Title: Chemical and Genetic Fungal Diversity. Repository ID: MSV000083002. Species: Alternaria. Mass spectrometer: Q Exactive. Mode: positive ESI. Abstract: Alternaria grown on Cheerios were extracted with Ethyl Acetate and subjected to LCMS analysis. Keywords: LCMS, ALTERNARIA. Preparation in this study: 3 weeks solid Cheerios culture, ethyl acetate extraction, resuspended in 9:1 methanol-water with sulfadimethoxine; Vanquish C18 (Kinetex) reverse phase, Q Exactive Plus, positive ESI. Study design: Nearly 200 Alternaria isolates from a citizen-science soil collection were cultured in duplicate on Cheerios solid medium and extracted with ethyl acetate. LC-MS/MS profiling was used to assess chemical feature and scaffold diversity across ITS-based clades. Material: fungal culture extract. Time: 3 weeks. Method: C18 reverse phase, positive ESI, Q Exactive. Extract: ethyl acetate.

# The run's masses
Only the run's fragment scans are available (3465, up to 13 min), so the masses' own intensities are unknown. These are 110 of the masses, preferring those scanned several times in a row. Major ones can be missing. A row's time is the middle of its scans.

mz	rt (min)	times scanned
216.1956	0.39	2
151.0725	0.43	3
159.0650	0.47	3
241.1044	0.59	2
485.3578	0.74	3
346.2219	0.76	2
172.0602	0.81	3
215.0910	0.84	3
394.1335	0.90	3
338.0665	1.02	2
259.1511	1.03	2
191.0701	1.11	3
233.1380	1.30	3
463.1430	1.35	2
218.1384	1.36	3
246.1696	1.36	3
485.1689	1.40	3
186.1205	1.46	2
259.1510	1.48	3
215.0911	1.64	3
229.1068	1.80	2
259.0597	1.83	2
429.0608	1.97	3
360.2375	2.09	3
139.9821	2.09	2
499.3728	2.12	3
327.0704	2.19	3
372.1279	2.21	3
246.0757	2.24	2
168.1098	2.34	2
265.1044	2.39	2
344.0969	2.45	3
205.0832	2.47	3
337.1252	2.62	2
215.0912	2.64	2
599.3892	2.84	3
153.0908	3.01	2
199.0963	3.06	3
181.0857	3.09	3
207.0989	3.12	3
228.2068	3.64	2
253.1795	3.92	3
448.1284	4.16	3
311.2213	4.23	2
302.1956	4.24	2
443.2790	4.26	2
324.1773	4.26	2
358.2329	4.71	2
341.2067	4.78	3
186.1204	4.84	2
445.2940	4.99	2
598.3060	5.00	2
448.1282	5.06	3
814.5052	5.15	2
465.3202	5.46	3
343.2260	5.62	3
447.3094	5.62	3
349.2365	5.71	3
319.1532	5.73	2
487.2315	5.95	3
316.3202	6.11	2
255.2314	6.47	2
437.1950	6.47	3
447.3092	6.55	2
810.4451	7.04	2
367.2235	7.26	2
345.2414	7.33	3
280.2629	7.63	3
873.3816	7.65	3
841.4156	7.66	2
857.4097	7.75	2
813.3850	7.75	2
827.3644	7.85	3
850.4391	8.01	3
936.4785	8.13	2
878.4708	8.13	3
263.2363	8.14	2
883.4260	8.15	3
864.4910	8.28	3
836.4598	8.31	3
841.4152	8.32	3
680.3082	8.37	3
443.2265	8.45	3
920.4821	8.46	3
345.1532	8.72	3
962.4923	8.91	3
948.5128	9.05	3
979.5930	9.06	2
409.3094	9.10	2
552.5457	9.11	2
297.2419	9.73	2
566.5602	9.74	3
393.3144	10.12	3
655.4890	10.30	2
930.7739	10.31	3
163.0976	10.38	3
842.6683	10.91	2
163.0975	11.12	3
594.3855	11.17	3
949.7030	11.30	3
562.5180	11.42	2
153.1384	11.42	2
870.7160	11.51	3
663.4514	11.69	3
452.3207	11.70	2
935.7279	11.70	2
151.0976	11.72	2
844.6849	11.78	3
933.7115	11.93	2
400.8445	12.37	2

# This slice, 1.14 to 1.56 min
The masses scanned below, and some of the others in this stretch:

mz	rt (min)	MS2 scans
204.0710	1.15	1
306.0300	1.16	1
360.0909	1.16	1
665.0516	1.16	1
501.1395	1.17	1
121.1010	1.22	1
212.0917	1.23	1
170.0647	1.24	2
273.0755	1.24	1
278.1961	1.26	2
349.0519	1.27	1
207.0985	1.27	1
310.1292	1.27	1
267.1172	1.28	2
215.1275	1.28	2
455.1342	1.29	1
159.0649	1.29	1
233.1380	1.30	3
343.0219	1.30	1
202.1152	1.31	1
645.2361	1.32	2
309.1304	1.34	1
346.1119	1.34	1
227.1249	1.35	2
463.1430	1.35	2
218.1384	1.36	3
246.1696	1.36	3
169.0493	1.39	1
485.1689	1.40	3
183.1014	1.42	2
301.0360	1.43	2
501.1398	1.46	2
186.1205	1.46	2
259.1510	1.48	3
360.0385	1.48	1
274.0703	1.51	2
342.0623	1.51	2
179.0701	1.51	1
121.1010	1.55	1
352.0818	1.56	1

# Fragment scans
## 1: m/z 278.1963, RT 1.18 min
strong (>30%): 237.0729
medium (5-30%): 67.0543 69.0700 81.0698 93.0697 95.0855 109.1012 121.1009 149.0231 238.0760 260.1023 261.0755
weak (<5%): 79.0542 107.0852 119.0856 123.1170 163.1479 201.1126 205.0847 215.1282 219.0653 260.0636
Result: By mass alone: 69.0700 C5H9+, 67.0543 C5H7+.

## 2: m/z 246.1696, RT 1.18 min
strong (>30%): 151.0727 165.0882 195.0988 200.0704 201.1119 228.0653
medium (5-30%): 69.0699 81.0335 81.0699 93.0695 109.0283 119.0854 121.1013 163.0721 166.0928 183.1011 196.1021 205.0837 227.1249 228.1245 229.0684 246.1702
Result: Tentative composition C12H24NO4+. Some main peaks are unassigned, so the spectrum may be mixed.

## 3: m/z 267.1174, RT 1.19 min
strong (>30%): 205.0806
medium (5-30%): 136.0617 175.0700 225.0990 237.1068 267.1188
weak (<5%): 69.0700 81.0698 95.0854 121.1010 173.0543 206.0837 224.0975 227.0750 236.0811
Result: Likely formula C8H16N6O3 ([M+Na]+, ion C8H16N6NaO3+). A better scan would help confirm this.
Possible structures for C8H16N6O3 [M+Na]+ (probability):
  COCN(COC)c1nc(N)nc(NCO)n1 0.34
  COCNc1nc(NCO)nc(NCOC)n1 0.07
  COCNc1nc(N)nc(N(CO)COC)n1 0.04
  something else 0.55
Peak formulas, by exact mass:
  267.1188 = C8H16N6NaO3+ precursor
  237.1068 = C7H14N6NaO2+
  205.0806 = C6H10N6NaO+
  136.0617 = C5H6N5+

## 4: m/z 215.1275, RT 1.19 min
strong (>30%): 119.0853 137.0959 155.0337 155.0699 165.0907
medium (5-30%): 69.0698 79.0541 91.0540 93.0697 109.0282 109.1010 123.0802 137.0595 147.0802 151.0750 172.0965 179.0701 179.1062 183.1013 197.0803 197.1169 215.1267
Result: Ion formula C11H19O4+; adduct and structure open.
Peak formulas, by exact mass:
  215.1267 = C11H19O4+ precursor
  197.1169 = C11H17O3+
  183.1013 = C10H15O3+
  179.1062 = C11H15O2+
  165.0907 = C10H13O2+
  155.0699 = C8H11O3+
  151.0750 = C9H11O2+
  147.0802 = C10H11O+
  137.0959 = C9H13O+
  137.0595 = C8H9O2+
  123.0802 = C8H11O+
  119.0853 = C9H11+
  109.1010 = C8H13+
  109.0282 = C6H5O2+
  93.0697 = C7H9+
  91.0540 = C7H7+
  79.0541 = C6H7+
  69.0698 = C5H9+

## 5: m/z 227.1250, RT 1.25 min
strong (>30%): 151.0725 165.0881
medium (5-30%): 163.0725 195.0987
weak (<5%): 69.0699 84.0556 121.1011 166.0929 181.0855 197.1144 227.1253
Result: Formula candidates: C10H20NaO4+ 0.11. Mass differences fit CH4O to 195.0987.

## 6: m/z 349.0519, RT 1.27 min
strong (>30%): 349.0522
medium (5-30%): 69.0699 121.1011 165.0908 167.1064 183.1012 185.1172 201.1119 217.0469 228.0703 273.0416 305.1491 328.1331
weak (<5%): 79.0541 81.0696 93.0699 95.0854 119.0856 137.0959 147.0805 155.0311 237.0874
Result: Formula candidates: C12H17N2O6S2+ 0.50. The first would be C12H16N2O6S2 as [M+H]+. Under C12H17N2O6S2+: assigned product ions: 273.0416 C11H13O6S+, 237.0874 C11H13N2O4+, 217.0469 C8H13N2OS2+, 201.1119 C10H17O4+, 185.1172 C10H17O3+, 183.1012 C10H15O3+, 167.1064 C10H15O2+, 165.0908 C10H13O2+, 155.0311 C3H11N2OS2+, 147.0805 C10H11O+, 137.0959 C9H13O+, 119.0856 C9H11+, 95.0854 C7H11+, 93.0699 C7H9+, 81.0696 C6H9+, 79.0541 C6H7+, 69.0699 C5H9+.

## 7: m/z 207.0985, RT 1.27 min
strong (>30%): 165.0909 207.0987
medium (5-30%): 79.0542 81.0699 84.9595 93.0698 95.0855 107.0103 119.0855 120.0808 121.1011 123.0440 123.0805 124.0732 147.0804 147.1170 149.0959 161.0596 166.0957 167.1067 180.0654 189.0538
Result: By mass alone: 167.1067 C10H15O2+, 123.0805 C8H11O+, 95.0855 C7H11+, 93.0698 C7H9+, 81.0699 C6H9+, 79.0542 C6H7+.

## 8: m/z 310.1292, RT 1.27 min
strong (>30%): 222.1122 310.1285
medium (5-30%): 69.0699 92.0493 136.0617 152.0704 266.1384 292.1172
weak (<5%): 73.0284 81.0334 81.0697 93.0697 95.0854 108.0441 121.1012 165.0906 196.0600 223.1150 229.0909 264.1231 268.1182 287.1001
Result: By mass alone: 152.0704 C8H10NO2+, 136.0617 C5H6N5+, 108.0441 C6H6NO+, 95.0854 C7H11+, 93.0697 C7H9+, 92.0493 C6H6N+, 81.0697 C6H9+, 81.0334 C5H5O+, 73.0284 C3H5O2+, 69.0699 C5H9+. Commonly read as 136.0617 (protonated adenine), though other structures fit.

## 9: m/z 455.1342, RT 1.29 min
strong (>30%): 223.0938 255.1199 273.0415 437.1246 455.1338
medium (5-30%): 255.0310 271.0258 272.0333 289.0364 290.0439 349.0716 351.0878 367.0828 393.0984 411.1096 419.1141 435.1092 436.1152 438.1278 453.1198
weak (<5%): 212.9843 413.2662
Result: Mass differences fit H2O to 437.1246, 2 H2O to 419.1141.

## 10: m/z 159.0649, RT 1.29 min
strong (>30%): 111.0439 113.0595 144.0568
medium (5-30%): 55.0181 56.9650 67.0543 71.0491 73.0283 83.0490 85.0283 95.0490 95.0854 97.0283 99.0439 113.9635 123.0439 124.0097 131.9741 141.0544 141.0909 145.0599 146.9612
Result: Likely formula C7H10O4 ([M+H]+, ion C7H11O4+).
Peak formulas, by exact mass:
  141.0544 = C7H9O3+
  123.0439 = C7H7O2+
  113.0595 = C6H9O2+
  111.0439 = C6H7O2+
  99.0439 = C5H7O2+
  97.0283 = C5H5O2+
  95.0490 = C6H7O+
  85.0283 = C4H5O2+
  83.0490 = C5H7O+
  73.0283 = C3H5O2+
  71.0491 = C4H7O+
  67.0543 = C5H7+
  55.0181 = C3H3O+

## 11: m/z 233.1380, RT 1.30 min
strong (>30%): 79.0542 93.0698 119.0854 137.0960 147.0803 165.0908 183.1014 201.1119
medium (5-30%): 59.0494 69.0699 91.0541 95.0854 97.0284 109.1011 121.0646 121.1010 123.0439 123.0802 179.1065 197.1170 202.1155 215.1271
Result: Likely formula C11H20O5 ([M+H]+, ion C11H21O5+).
Peak formulas, by exact mass:
  215.1271 = C11H19O4+
  201.1119 = C10H17O4+
  197.1170 = C11H17O3+
  183.1014 = C10H15O3+
  179.1065 = C11H15O2+
  165.0908 = C10H13O2+
  147.0803 = C10H11O+
  137.0960 = C9H13O+
  123.0802 = C8H11O+
  123.0439 = C7H7O2+
  121.0646 = C8H9O+
  119.0854 = C9H11+
  109.1011 = C8H13+
  97.0284 = C5H5O2+
  95.0854 = C7H11+
  93.0698 = C7H9+
  91.0541 = C7H7+
  79.0542 = C6H7+
  69.0699 = C5H9+
  59.0494 = C3H7O+

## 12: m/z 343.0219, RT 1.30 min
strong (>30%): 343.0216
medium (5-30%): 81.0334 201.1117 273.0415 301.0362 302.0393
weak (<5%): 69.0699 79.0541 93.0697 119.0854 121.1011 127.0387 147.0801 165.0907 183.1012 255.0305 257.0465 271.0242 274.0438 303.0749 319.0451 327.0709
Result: Tentative composition C12H14Cl2N2NaO4+. Another ion of the same compound would help confirm this.

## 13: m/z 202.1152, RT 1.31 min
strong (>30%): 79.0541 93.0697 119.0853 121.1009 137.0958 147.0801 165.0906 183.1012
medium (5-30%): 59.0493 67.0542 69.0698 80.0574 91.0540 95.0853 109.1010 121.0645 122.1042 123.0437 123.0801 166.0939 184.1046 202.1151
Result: Likely formula C10H16O4 ([M+H]+, ion C10H17O4+). The selected precursor is its M+1 isotope peak.

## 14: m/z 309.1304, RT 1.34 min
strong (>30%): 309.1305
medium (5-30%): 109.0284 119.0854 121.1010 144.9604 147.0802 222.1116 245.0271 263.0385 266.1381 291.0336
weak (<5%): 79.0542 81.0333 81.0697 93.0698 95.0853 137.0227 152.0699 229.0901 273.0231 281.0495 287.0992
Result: Tentative composition C14H22NaO6+. A better scan would help confirm this.

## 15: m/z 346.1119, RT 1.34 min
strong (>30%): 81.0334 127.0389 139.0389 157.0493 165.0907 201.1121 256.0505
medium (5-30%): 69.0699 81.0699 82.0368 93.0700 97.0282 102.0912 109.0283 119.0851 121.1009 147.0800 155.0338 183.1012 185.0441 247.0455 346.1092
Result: Ion formula C14H20NO9+; adduct and structure open.
Peak formulas, by exact mass:
  346.1092 = C14H20NO9+ precursor
  247.0455 = C9H11O8+
  201.1121 = C10H17O4+
  185.0441 = C8H9O5+
  183.1012 = C10H15O3+
  165.0907 = C10H13O2+
  157.0493 = C7H9O4+
  155.0338 = C7H7O4+
  147.0800 = C10H11O+
  139.0389 = C7H7O3+
  127.0389 = C6H7O3+
  119.0851 = C9H11+
  109.0283 = C6H5O2+
  97.0282 = C5H5O2+
  93.0700 = C7H9+
  81.0699 = C6H9+
  81.0334 = C5H5O+
  69.0699 = C5H9+

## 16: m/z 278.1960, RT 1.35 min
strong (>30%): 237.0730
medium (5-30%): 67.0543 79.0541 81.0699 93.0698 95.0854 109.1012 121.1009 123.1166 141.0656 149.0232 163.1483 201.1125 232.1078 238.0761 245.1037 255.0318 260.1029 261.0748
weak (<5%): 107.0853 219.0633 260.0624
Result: Tentative composition C13H28NO5+. Another ion of the same compound would help confirm this.

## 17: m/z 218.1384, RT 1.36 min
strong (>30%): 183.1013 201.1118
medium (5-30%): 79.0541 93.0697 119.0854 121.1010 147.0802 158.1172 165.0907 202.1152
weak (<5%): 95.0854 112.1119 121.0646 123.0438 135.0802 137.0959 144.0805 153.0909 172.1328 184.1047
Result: Ion formula C10H20NO4+; adduct and structure open.
Peak formulas, by exact mass:
  201.1118 = C10H17O4+
  183.1013 = C10H15O3+
  165.0907 = C10H13O2+
  158.1172 = C8H16NO2+
  147.0802 = C10H11O+
  137.0959 = C9H13O+
  123.0438 = C7H7O2+
  119.0854 = C9H11+
  93.0697 = C7H9+
  79.0541 = C6H7+

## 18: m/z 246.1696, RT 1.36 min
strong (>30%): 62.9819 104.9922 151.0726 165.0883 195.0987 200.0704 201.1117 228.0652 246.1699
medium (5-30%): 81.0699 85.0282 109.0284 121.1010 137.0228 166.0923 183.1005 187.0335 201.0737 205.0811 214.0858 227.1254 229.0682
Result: Tentative composition C12H24NO4+. Some main peaks are unassigned, so the spectrum may be mixed.

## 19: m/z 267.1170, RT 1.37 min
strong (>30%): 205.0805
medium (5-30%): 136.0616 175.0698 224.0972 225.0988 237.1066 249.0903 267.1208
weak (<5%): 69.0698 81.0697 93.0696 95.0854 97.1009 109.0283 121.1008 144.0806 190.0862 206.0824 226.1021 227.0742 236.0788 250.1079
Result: Likely formula C8H16N6O3 ([M+Na]+, ion C8H16N6NaO3+). A better scan would help confirm this.
Possible structures for C8H16N6O3 [M+Na]+ (probability):
  COCN(COC)c1nc(N)nc(NCO)n1 0.34
  COCNc1nc(NCO)nc(NCOC)n1 0.07
  COCNc1nc(N)nc(N(CO)COC)n1 0.04
  something else 0.55
Peak formulas, by exact mass:
  237.1066 = C7H14N6NaO2+
  205.0805 = C6H10N6NaO+
  136.0616 = C5H6N5+

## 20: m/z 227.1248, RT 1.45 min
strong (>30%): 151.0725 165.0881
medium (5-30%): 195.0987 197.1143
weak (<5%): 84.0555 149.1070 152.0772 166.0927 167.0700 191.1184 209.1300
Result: Formula candidates: C10H20NaO4+ 0.08. Mass differences fit CH4O to 195.0987.

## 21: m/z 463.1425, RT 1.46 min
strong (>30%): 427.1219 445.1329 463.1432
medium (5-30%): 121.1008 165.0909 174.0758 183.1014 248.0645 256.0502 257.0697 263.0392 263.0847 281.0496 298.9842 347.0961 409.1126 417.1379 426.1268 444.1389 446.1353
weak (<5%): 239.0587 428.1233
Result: Mass differences fit H2O to 445.1329, 2 H2O to 427.1219. By mass alone: 174.0758 C7H12NO4+, 165.0909 C10H13O2+.

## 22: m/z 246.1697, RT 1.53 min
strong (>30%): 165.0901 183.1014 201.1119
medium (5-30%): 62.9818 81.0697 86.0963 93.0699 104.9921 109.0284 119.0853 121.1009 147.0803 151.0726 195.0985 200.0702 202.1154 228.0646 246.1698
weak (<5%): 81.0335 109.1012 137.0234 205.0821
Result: Likely formula C12H20O4 ([M+NH4]+, ion C12H24NO4+).
Peak formulas, by exact mass:
  246.1698 = C12H24NO4+ precursor
  201.1119 = C10H17O4+
  183.1014 = C10H15O3+
  165.0901 = C10H13O2+
  147.0803 = C10H11O+
  119.0853 = C9H11+
  109.1012 = C8H13+
  109.0284 = C6H5O2+
  93.0699 = C7H9+
  81.0697 = C6H9+
  81.0335 = C5H5O+

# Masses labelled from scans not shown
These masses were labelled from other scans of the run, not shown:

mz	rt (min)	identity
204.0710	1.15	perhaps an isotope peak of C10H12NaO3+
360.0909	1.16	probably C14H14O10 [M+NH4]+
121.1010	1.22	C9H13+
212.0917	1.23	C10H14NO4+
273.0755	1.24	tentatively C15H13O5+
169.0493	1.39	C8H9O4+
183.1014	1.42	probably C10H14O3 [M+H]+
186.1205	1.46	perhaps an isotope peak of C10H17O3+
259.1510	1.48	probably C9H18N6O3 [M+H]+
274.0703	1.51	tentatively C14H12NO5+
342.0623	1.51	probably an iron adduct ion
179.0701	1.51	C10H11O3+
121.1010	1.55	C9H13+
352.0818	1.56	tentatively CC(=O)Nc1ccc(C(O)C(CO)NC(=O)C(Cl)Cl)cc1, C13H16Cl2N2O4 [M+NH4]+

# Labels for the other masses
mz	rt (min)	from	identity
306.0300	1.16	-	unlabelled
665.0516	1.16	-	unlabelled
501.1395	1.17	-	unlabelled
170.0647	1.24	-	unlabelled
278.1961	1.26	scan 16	tentatively C13H28NO5+
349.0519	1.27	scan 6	unlabelled
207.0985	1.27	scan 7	unlabelled
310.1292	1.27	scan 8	unlabelled
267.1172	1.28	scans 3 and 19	probably C8H16N6O3 [M+Na]+
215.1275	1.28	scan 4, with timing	probably [M+H-H2O]+ of the molecule that gives 233.1380 (C11H20O5)
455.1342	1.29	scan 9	unlabelled
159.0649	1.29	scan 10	probably C7H10O4 [M+H]+
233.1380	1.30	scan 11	probably C11H20O5 [M+H]+
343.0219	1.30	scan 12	tentatively C12H14Cl2N2NaO4+
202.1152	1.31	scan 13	perhaps an isotope peak of C10H17O4+
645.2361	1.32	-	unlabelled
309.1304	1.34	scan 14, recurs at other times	tentatively C14H22NaO6+ (perhaps background, or a peak's tail)
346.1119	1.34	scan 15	C14H20NO9+
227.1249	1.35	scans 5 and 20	unlabelled
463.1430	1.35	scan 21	unlabelled
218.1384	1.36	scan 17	C10H20NO4+
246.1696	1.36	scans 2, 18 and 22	probably C12H20O4 [M+NH4]+
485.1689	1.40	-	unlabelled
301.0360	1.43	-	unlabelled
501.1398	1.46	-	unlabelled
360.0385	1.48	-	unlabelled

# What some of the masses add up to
- At 1.30 min, 2 masses probably come from one molecule, C11H20O5: 233.1380 [M+H]+ and 215.1275 [M+H-H2O]+.